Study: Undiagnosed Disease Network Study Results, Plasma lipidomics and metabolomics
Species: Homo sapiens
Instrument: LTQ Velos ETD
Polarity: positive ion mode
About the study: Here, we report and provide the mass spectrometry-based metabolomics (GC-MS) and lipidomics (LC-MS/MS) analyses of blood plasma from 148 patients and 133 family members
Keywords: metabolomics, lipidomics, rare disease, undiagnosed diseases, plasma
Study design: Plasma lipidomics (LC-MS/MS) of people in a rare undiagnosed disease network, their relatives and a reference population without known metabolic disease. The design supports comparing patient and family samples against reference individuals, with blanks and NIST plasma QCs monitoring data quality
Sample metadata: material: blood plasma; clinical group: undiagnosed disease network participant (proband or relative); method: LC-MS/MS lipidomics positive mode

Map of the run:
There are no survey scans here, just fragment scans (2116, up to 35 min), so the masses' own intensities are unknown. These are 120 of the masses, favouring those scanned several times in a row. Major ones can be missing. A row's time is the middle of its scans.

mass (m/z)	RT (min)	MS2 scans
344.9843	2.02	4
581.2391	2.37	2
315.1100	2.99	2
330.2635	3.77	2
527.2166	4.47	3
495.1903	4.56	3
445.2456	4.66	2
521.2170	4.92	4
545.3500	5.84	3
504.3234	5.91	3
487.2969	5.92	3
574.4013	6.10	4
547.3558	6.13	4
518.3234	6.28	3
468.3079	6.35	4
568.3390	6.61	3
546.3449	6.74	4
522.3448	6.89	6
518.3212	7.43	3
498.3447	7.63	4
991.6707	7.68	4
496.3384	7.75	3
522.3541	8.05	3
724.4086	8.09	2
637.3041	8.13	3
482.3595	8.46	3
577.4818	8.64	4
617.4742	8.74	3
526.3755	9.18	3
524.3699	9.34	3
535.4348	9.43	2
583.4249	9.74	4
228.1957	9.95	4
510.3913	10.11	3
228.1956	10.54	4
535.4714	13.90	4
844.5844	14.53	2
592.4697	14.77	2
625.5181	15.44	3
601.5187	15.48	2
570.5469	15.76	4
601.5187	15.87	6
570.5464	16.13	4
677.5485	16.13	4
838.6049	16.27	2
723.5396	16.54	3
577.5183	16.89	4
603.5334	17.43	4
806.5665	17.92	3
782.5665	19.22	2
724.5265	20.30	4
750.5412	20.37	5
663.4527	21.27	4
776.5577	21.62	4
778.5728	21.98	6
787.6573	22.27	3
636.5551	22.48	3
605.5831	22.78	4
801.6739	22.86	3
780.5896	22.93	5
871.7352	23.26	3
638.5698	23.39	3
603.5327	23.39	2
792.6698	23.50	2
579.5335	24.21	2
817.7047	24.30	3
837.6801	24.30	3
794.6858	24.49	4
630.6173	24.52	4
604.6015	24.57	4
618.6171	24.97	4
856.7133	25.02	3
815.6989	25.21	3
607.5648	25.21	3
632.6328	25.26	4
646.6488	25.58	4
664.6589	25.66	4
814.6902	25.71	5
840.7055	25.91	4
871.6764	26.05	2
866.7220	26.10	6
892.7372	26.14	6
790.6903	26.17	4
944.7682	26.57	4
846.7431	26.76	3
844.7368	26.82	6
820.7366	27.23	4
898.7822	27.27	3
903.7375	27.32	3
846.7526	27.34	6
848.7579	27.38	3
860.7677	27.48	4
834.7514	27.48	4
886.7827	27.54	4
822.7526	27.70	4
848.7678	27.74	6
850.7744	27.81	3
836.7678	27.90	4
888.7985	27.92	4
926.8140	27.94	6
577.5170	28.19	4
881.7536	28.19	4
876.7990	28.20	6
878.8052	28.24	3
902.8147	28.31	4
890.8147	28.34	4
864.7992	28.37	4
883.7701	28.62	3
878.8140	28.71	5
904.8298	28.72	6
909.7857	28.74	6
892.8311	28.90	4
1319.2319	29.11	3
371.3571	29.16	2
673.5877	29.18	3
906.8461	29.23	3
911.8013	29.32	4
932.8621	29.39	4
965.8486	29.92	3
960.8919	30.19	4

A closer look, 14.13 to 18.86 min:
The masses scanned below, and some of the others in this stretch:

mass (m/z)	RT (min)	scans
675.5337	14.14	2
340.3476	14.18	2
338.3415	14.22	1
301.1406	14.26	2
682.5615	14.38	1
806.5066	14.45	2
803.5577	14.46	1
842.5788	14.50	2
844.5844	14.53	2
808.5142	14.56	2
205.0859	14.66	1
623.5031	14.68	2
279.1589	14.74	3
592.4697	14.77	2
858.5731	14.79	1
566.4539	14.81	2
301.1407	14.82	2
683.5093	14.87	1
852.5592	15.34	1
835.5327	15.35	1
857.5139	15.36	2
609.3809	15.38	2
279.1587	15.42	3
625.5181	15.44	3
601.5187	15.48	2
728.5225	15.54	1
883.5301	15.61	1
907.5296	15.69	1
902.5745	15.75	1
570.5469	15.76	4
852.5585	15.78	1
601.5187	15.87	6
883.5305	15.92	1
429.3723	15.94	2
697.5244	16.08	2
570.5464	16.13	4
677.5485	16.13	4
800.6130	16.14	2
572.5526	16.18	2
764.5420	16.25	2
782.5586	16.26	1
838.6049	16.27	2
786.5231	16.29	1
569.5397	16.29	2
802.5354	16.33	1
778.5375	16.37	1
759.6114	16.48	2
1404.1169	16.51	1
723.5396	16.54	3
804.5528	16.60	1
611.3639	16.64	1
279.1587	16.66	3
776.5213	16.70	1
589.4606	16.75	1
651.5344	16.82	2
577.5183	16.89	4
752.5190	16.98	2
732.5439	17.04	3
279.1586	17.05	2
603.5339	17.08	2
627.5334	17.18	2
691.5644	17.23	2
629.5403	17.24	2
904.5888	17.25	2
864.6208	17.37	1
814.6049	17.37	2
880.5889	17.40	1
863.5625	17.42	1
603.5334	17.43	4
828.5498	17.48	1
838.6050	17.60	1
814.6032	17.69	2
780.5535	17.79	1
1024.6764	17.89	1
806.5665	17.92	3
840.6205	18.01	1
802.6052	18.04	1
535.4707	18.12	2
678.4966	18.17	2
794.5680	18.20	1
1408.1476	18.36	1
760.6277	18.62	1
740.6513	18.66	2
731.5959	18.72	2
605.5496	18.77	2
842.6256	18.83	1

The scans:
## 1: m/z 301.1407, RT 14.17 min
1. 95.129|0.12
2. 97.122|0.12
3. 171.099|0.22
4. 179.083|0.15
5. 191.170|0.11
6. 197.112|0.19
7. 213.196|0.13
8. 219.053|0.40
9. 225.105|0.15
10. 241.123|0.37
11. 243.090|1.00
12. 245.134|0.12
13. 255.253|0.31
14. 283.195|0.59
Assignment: Ion formula C16H22NaO4+; adduct and structure open. Another ion of the same compound would help confirm this.

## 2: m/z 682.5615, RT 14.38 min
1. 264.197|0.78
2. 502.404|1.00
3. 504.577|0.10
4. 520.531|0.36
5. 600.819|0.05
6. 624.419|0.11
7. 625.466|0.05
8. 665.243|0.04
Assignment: Ion formula probably C40H76NO7+. This scan alone may not settle the call.

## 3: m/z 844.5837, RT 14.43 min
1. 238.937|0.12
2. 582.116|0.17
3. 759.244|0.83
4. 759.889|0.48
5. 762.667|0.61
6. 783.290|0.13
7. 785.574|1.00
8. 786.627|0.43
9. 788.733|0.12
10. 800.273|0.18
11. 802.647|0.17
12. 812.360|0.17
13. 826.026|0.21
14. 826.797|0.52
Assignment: Tentatively the lipid PE 44:8 (C49H82NO8P, [M+H]+). Some main peaks are unassigned, so the spectrum may be mixed.

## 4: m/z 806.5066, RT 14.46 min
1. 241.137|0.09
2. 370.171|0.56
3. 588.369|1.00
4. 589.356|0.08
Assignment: Likely formula C48H69N3O6 ([M+Na]+, ion C48H69N3NaO6+). (p = 0.75). Likely class: Benzene and substituted derivatives. This scan alone may not settle the call.
Fragment ions:
  370.171 C29H22+•
  588.369 C37H50NO5+

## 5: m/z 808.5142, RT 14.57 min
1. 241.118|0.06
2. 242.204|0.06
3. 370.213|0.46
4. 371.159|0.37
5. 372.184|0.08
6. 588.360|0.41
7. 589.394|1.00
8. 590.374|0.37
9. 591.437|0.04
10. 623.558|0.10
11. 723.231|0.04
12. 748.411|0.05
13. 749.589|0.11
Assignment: Ion formula probably C48H69N3NaO6+. The selected precursor is its M+2 isotope peak. (p = 0.55)

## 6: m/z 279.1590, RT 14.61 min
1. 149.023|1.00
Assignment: Likely formula C16H22O4 ([M+H]+, ion C16H23O4+). (p = 0.70). Likely class: Benzene and substituted derivatives.
Fragment ions:
  149.023 C8H5O3+ (C8H18O lost)
Chance of each structure for C16H22O4 [M+H]+:
  Dibutyl phthalate, CCCCOC(=O)c1ccccc1C(=O)OCCCC, p=29%
  Diisobutyl phthalate, CC(C)COC(=O)c1ccccc1C(=O)OCC(C)C, p=7%
  Octyl hydrogen phthalate, CCCCCCCCOC(=O)c1ccccc1C(=O)O, p=5%
  other, p=59%

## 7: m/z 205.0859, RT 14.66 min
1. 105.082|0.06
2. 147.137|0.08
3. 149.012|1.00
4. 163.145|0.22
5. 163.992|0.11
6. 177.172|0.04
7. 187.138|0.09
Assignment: Ion formula probably C12H13O3+. This scan alone may not settle the call. Some main peaks are unassigned, so the spectrum may be mixed.

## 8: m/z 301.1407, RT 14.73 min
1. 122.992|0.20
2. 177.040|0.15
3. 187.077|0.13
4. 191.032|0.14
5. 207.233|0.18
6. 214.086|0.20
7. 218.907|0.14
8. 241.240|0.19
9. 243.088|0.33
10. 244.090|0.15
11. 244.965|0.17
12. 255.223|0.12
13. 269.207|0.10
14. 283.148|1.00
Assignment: Ion formula probably C16H22NaO4+. This scan alone may not settle the call. Some main peaks are unassigned, so the spectrum may be mixed.

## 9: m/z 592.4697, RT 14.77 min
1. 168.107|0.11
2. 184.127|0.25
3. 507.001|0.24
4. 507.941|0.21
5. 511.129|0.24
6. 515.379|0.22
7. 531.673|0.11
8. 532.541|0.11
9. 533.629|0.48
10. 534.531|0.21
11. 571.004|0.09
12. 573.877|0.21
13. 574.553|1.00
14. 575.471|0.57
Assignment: Ion formula C32H67NO6P+; adduct and structure open. This scan alone may not settle the call. Some main peaks are unassigned, so the spectrum may be mixed.

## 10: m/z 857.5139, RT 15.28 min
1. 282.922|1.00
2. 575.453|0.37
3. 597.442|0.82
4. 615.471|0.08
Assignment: Ion formula probably C43H79NaO13P+. This scan alone may not settle the call. (p = 0.74).
Fragment ions:
  575.453 C32H63O8+
  597.442 C36H63NaO3P+
  615.471 C33H69NaO6P+

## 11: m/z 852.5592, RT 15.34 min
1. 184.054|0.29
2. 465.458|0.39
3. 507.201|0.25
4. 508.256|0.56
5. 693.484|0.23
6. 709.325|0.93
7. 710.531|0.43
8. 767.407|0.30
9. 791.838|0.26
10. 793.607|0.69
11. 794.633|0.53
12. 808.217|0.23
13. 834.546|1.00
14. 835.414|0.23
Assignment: Ion formula probably C48H79NNaO10+. Another ion of the same compound would help confirm this. Some main peaks are unassigned, so the spectrum may be mixed.

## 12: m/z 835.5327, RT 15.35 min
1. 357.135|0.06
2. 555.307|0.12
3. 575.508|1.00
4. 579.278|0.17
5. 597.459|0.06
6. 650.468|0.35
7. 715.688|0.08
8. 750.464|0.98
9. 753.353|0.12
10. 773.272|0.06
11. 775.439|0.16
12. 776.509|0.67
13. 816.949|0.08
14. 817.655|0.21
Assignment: Ion formula probably C43H80O13P+. This scan alone may not settle the call.

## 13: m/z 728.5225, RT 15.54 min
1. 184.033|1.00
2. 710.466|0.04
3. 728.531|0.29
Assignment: Ion formula probably C40H75NO8P+. This scan alone may not settle the call.

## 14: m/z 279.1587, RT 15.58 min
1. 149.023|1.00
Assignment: Likely formula C16H22O4 ([M+H]+, ion C16H23O4+). (p = 0.96). Likely class: Benzene and substituted derivatives.
Fragment ions:
  149.023 C8H5O3+ (C8H18O lost)

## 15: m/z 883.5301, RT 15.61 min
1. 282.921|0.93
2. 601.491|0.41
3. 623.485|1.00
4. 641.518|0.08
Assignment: Ion formula probably C47H80O13P+. This scan alone may not settle the call.

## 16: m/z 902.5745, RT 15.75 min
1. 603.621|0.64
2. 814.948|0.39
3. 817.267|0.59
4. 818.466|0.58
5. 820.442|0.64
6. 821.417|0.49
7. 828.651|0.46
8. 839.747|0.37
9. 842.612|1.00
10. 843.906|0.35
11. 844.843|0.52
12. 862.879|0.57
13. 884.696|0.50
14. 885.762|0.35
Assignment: Ion formula C47H85NO13P+; adduct and structure open. Another ion of the same compound would help confirm this. Some main peaks are unassigned, so the spectrum may be mixed.

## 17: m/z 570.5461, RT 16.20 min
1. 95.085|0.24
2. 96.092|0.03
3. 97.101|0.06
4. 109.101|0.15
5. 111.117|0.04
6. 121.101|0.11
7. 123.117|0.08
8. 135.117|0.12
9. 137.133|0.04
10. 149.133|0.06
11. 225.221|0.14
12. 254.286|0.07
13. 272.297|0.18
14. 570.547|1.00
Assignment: Small ions: 149.133 C11H17+, 137.133 C10H17+, 135.117 C10H15+, 123.117 C9H15+, 121.101 C9H13+, 111.117 C8H15+, 109.101 C8H13+, 97.101 C7H13+, 95.085 C7H11+.

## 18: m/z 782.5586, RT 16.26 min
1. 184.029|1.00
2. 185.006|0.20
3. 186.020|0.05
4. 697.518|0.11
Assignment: Ion formula probably C44H79NO8P+. The selected precursor is its M+2 isotope peak. (p = 0.67)

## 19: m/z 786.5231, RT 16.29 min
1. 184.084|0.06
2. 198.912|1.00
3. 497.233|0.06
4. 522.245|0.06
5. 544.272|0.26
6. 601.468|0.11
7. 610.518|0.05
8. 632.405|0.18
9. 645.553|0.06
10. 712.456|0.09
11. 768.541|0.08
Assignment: Ion formula probably C40H78NNaO10P+. Another ion of the same compound would help confirm this.

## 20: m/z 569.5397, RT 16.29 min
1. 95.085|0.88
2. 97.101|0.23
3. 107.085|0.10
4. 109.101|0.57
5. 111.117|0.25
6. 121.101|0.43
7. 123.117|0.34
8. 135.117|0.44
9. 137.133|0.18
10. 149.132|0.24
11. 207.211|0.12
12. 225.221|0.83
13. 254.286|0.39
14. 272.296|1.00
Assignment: Small ions: 149.132 C11H17+, 137.133 C10H17+, 135.117 C10H15+, 123.117 C9H15+, 121.101 C9H13+, 111.117 C8H15+, 109.101 C8H13+, 107.085 C8H11+, 97.101 C7H13+, 95.085 C7H11+.

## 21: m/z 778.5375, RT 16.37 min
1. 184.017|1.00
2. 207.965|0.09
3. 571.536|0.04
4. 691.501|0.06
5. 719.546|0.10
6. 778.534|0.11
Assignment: Ion formula probably C44H77NO8P+. This scan alone may not settle the call.

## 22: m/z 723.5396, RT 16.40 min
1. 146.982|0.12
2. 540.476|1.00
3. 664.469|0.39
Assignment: Tentatively the lipid SM 34:2;O2 (C39H77N2O6P, [M+Na]+). (p = 0.55).
Fragment ions:
  146.982 C2H5NaO4P+
  664.469 C36H68NNaO6P+ (C3H9N lost)

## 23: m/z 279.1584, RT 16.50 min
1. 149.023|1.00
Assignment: Likely formula C16H22O4 ([M+H]+, ion C16H23O4+). (p = 0.77). Likely class: Benzene and substituted derivatives.
Fragment ions:
  149.023 C8H5O3+ (C8H18O lost)
Chance of each structure for C16H22O4 [M+H]+:
  Dibutyl phthalate, CCCCOC(=O)c1ccccc1C(=O)OCCCC, p=27%
  Diisobutyl phthalate, CC(C)COC(=O)c1ccccc1C(=O)OCC(C)C, p=8%
  Octyl hydrogen phthalate, CCCCCCCCOC(=O)c1ccccc1C(=O)O, p=7%
  other, p=58%

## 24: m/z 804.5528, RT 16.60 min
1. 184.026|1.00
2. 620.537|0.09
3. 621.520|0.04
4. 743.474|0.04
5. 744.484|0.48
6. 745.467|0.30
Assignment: Ion formula probably C46H79NO8P+. This scan alone may not settle the call. Some main peaks are unassigned, so the spectrum may be mixed.

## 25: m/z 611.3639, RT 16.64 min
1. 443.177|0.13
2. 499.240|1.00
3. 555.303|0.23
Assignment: Ion formula probably C40H52O3P+. (p = 0.66).
Fragment ions:
  443.177 C28H28O3P+ (C12H24 lost)
  499.240 C32H36O3P+ (C8H16 lost)
  555.303 C36H44O3P+ (C4H8 lost)
Chance of each structure for C40H51O3P [M+H]+:
  CC(C)(C)c1ccc(OP(Oc2ccc(-c3ccccc3)cc2)Oc2ccc(C(C)(C)C)cc2C(C)(C)C)c(C(C)(C)C)c1 (in silico), p=10%
  other, p=90%

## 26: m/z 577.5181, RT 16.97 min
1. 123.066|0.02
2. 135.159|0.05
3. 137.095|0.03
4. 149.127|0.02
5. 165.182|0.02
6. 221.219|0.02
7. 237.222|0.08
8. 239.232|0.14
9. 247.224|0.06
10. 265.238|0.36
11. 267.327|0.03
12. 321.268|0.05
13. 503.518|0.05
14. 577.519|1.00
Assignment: Ion formula C37H69O4+; adduct and structure open. This scan alone may not settle the call.

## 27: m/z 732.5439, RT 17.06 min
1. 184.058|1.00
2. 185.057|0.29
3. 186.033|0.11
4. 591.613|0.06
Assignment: Ion formula probably C40H77NO8P+. The selected precursor is its M+2 isotope peak.

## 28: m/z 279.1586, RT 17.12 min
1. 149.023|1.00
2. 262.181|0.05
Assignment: Likely formula C16H22O4 ([M+H]+, ion C16H23O4+). (p = 0.87). Likely class: Benzene and substituted derivatives.
Fragment ions:
  149.023 C8H5O3+ (C8H18O lost)
Chance of each structure for C16H22O4 [M+H]+:
  Dibutyl phthalate, CCCCOC(=O)c1ccccc1C(=O)OCCCC, p=29%
  Diisobutyl phthalate, CC(C)COC(=O)c1ccccc1C(=O)OCC(C)C, p=8%
  Octyl hydrogen phthalate, CCCCCCCCOC(=O)c1ccccc1C(=O)O, p=6%
  other, p=57%

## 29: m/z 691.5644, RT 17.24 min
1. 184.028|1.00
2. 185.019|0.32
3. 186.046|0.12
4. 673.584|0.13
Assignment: Likely inorganic or metal-containing ion. This scan alone may not settle the call. (p = 0.78)

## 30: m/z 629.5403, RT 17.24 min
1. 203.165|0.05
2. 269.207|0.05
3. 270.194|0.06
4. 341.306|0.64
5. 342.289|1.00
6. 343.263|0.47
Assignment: Ion formula probably C41H71O4+. (p = 0.86) Likely class: Glycerolipids. The selected precursor is its M+2 isotope peak.

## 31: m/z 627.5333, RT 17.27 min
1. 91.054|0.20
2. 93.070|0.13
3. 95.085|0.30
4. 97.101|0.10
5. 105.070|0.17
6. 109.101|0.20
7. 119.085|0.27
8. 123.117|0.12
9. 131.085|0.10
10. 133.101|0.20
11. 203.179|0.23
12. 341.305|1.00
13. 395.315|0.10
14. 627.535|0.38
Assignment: Ion formula probably C41H71O4+.
Fragment ions:
  91.054 C7H7+
  93.070 C7H9+
  95.085 C7H11+
  97.101 C7H13+
  105.070 C8H9+
  109.101 C8H13+
  119.085 C9H11+
  123.117 C9H15+
  131.085 C10H11+
  133.101 C10H13+
  203.179 C15H23+
  341.305 C21H41O3+
  395.315 C24H43O4+
  627.535 C41H71O4+ precursor

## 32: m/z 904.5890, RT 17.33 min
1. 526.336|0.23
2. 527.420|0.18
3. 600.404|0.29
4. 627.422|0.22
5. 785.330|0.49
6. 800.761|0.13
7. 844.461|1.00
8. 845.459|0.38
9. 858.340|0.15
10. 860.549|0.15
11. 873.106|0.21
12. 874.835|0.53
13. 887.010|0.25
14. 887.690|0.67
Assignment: Ion formula probably C47H87NO13P+. Some main peaks are unassigned, so the spectrum may be mixed.

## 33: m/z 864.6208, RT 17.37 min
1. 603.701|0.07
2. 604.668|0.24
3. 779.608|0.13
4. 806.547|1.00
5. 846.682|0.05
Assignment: Ion formula probably C46H90NO11S+. This scan alone may not settle the call. (p = 0.75).
Fragment ions:
  779.608 C43H87O9S+ (C3H3NO2 lost)
  806.547 C42H80NO11S+ (C4H10 lost)

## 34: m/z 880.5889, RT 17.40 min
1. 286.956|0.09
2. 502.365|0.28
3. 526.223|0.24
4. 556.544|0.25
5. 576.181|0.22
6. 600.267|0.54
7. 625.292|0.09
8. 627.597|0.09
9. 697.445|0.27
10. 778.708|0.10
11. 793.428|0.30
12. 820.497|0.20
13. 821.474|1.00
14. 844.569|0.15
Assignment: Ion formula probably C45H87NO13P+. Some main peaks are unassigned, so the spectrum may be mixed.

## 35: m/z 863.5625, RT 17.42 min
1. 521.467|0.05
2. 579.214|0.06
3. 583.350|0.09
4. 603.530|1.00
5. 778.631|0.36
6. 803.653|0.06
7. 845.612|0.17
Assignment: Ion formula probably C45H84O13P+.

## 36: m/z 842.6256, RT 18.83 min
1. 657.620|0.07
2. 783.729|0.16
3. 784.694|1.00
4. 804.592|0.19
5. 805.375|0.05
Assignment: Ion formula probably C47H89NO9P+. Some main peaks are unassigned, so the spectrum may be mixed.

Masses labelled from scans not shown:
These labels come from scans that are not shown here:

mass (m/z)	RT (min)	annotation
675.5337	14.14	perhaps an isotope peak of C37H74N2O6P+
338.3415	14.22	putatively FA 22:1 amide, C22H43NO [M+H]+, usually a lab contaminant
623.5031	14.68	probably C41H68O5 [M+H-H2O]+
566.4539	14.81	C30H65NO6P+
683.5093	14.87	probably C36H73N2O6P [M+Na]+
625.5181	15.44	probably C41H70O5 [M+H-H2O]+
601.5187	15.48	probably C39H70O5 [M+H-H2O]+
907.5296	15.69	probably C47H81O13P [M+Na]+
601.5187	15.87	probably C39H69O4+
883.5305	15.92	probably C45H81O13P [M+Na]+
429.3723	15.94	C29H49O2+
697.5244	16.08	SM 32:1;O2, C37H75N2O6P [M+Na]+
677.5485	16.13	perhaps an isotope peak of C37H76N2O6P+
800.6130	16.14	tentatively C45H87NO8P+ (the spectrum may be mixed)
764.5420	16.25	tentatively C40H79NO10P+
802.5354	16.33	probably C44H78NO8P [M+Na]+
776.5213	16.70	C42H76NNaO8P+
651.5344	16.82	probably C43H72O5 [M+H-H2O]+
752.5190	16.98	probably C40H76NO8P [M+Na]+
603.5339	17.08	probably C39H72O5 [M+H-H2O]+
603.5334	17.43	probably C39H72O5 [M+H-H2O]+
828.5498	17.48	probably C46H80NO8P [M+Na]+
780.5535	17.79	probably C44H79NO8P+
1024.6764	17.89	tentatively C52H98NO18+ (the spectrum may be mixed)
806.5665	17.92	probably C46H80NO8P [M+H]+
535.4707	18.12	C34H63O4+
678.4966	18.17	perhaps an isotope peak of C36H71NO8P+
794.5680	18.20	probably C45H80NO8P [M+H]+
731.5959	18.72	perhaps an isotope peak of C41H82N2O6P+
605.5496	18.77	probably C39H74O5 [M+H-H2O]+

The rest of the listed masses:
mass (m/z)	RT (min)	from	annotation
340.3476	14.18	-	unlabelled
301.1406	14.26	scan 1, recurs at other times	probably C16H22NaO4+ (perhaps background, or a peak's tail)
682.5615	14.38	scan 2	tentatively C40H76NO7+
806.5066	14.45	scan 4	probably C48H69N3O6 [M+Na]+
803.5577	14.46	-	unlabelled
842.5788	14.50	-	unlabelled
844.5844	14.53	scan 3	tentatively PE 44:8, C49H82NO8P [M+H]+ (the spectrum may be mixed)
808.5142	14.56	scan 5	perhaps an isotope peak of C48H69N3NaO6+
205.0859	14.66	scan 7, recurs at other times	tentatively C12H13O3+ (the spectrum may be mixed) (perhaps background, or a peak's tail)
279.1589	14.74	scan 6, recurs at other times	probably C16H22O4 [M+H]+ (perhaps background, or a peak's tail)
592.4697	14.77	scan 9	probably C32H67NO6P+ (the spectrum may be mixed)
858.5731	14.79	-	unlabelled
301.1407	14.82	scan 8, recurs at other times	tentatively C16H22NaO4+ (the spectrum may be mixed) (perhaps background, or a peak's tail)
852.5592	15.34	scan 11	tentatively C48H79NNaO10+ (the spectrum may be mixed)
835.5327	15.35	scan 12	tentatively C43H80O13P+
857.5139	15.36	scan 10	tentatively C43H79NaO13P+
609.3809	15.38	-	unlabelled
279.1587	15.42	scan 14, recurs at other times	probably C16H22O4 [M+H]+ (perhaps background, or a peak's tail)
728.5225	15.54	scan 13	tentatively C40H75NO8P+
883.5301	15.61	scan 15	tentatively C47H80O13P+
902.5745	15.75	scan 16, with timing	probably [M+NH4]+ of the molecule that gives 907.5296 (C47H81O13P)
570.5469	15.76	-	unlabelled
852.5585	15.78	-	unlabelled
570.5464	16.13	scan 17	unlabelled
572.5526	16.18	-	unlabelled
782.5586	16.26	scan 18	perhaps an isotope peak of C44H79NO8P+
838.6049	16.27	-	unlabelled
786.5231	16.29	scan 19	tentatively C40H78NNaO10P+
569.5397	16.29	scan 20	unlabelled
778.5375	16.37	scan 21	tentatively C44H77NO8P+
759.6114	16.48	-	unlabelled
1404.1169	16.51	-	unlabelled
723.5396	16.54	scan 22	tentatively SM 34:2;O2, C39H77N2O6P [M+Na]+
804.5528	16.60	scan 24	tentatively C46H79NO8P+ (the spectrum may be mixed)
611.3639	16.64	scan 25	tentatively C40H52O3P+
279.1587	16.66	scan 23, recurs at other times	probably C16H22O4 [M+H]+ (perhaps background, or a peak's tail)
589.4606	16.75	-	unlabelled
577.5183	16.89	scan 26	probably C37H69O4+
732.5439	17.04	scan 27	perhaps an isotope peak of C40H77NO8P+
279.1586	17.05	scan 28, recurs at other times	probably C16H22O4 [M+H]+ (perhaps background, or a peak's tail)
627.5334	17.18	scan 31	tentatively C41H71O4+
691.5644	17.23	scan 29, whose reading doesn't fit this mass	unlabelled
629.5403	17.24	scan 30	perhaps an isotope peak of C41H71O4+
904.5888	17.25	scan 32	tentatively C47H87NO13P+ (the spectrum may be mixed)
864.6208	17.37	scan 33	tentatively C46H90NO11S+
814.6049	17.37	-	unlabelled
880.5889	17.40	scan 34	tentatively C45H87NO13P+ (the spectrum may be mixed)
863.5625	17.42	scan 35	tentatively C45H84O13P+
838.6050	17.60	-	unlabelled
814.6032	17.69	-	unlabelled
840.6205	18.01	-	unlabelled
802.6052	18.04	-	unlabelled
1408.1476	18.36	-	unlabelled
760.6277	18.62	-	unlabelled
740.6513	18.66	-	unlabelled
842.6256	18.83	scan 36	tentatively C47H89NO9P+ (the spectrum may be mixed)

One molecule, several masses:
- At 15.69 min, 2 masses probably come from one molecule, C47H81O13P: 907.5296 [M+Na]+ and 902.5745 [M+NH4]+.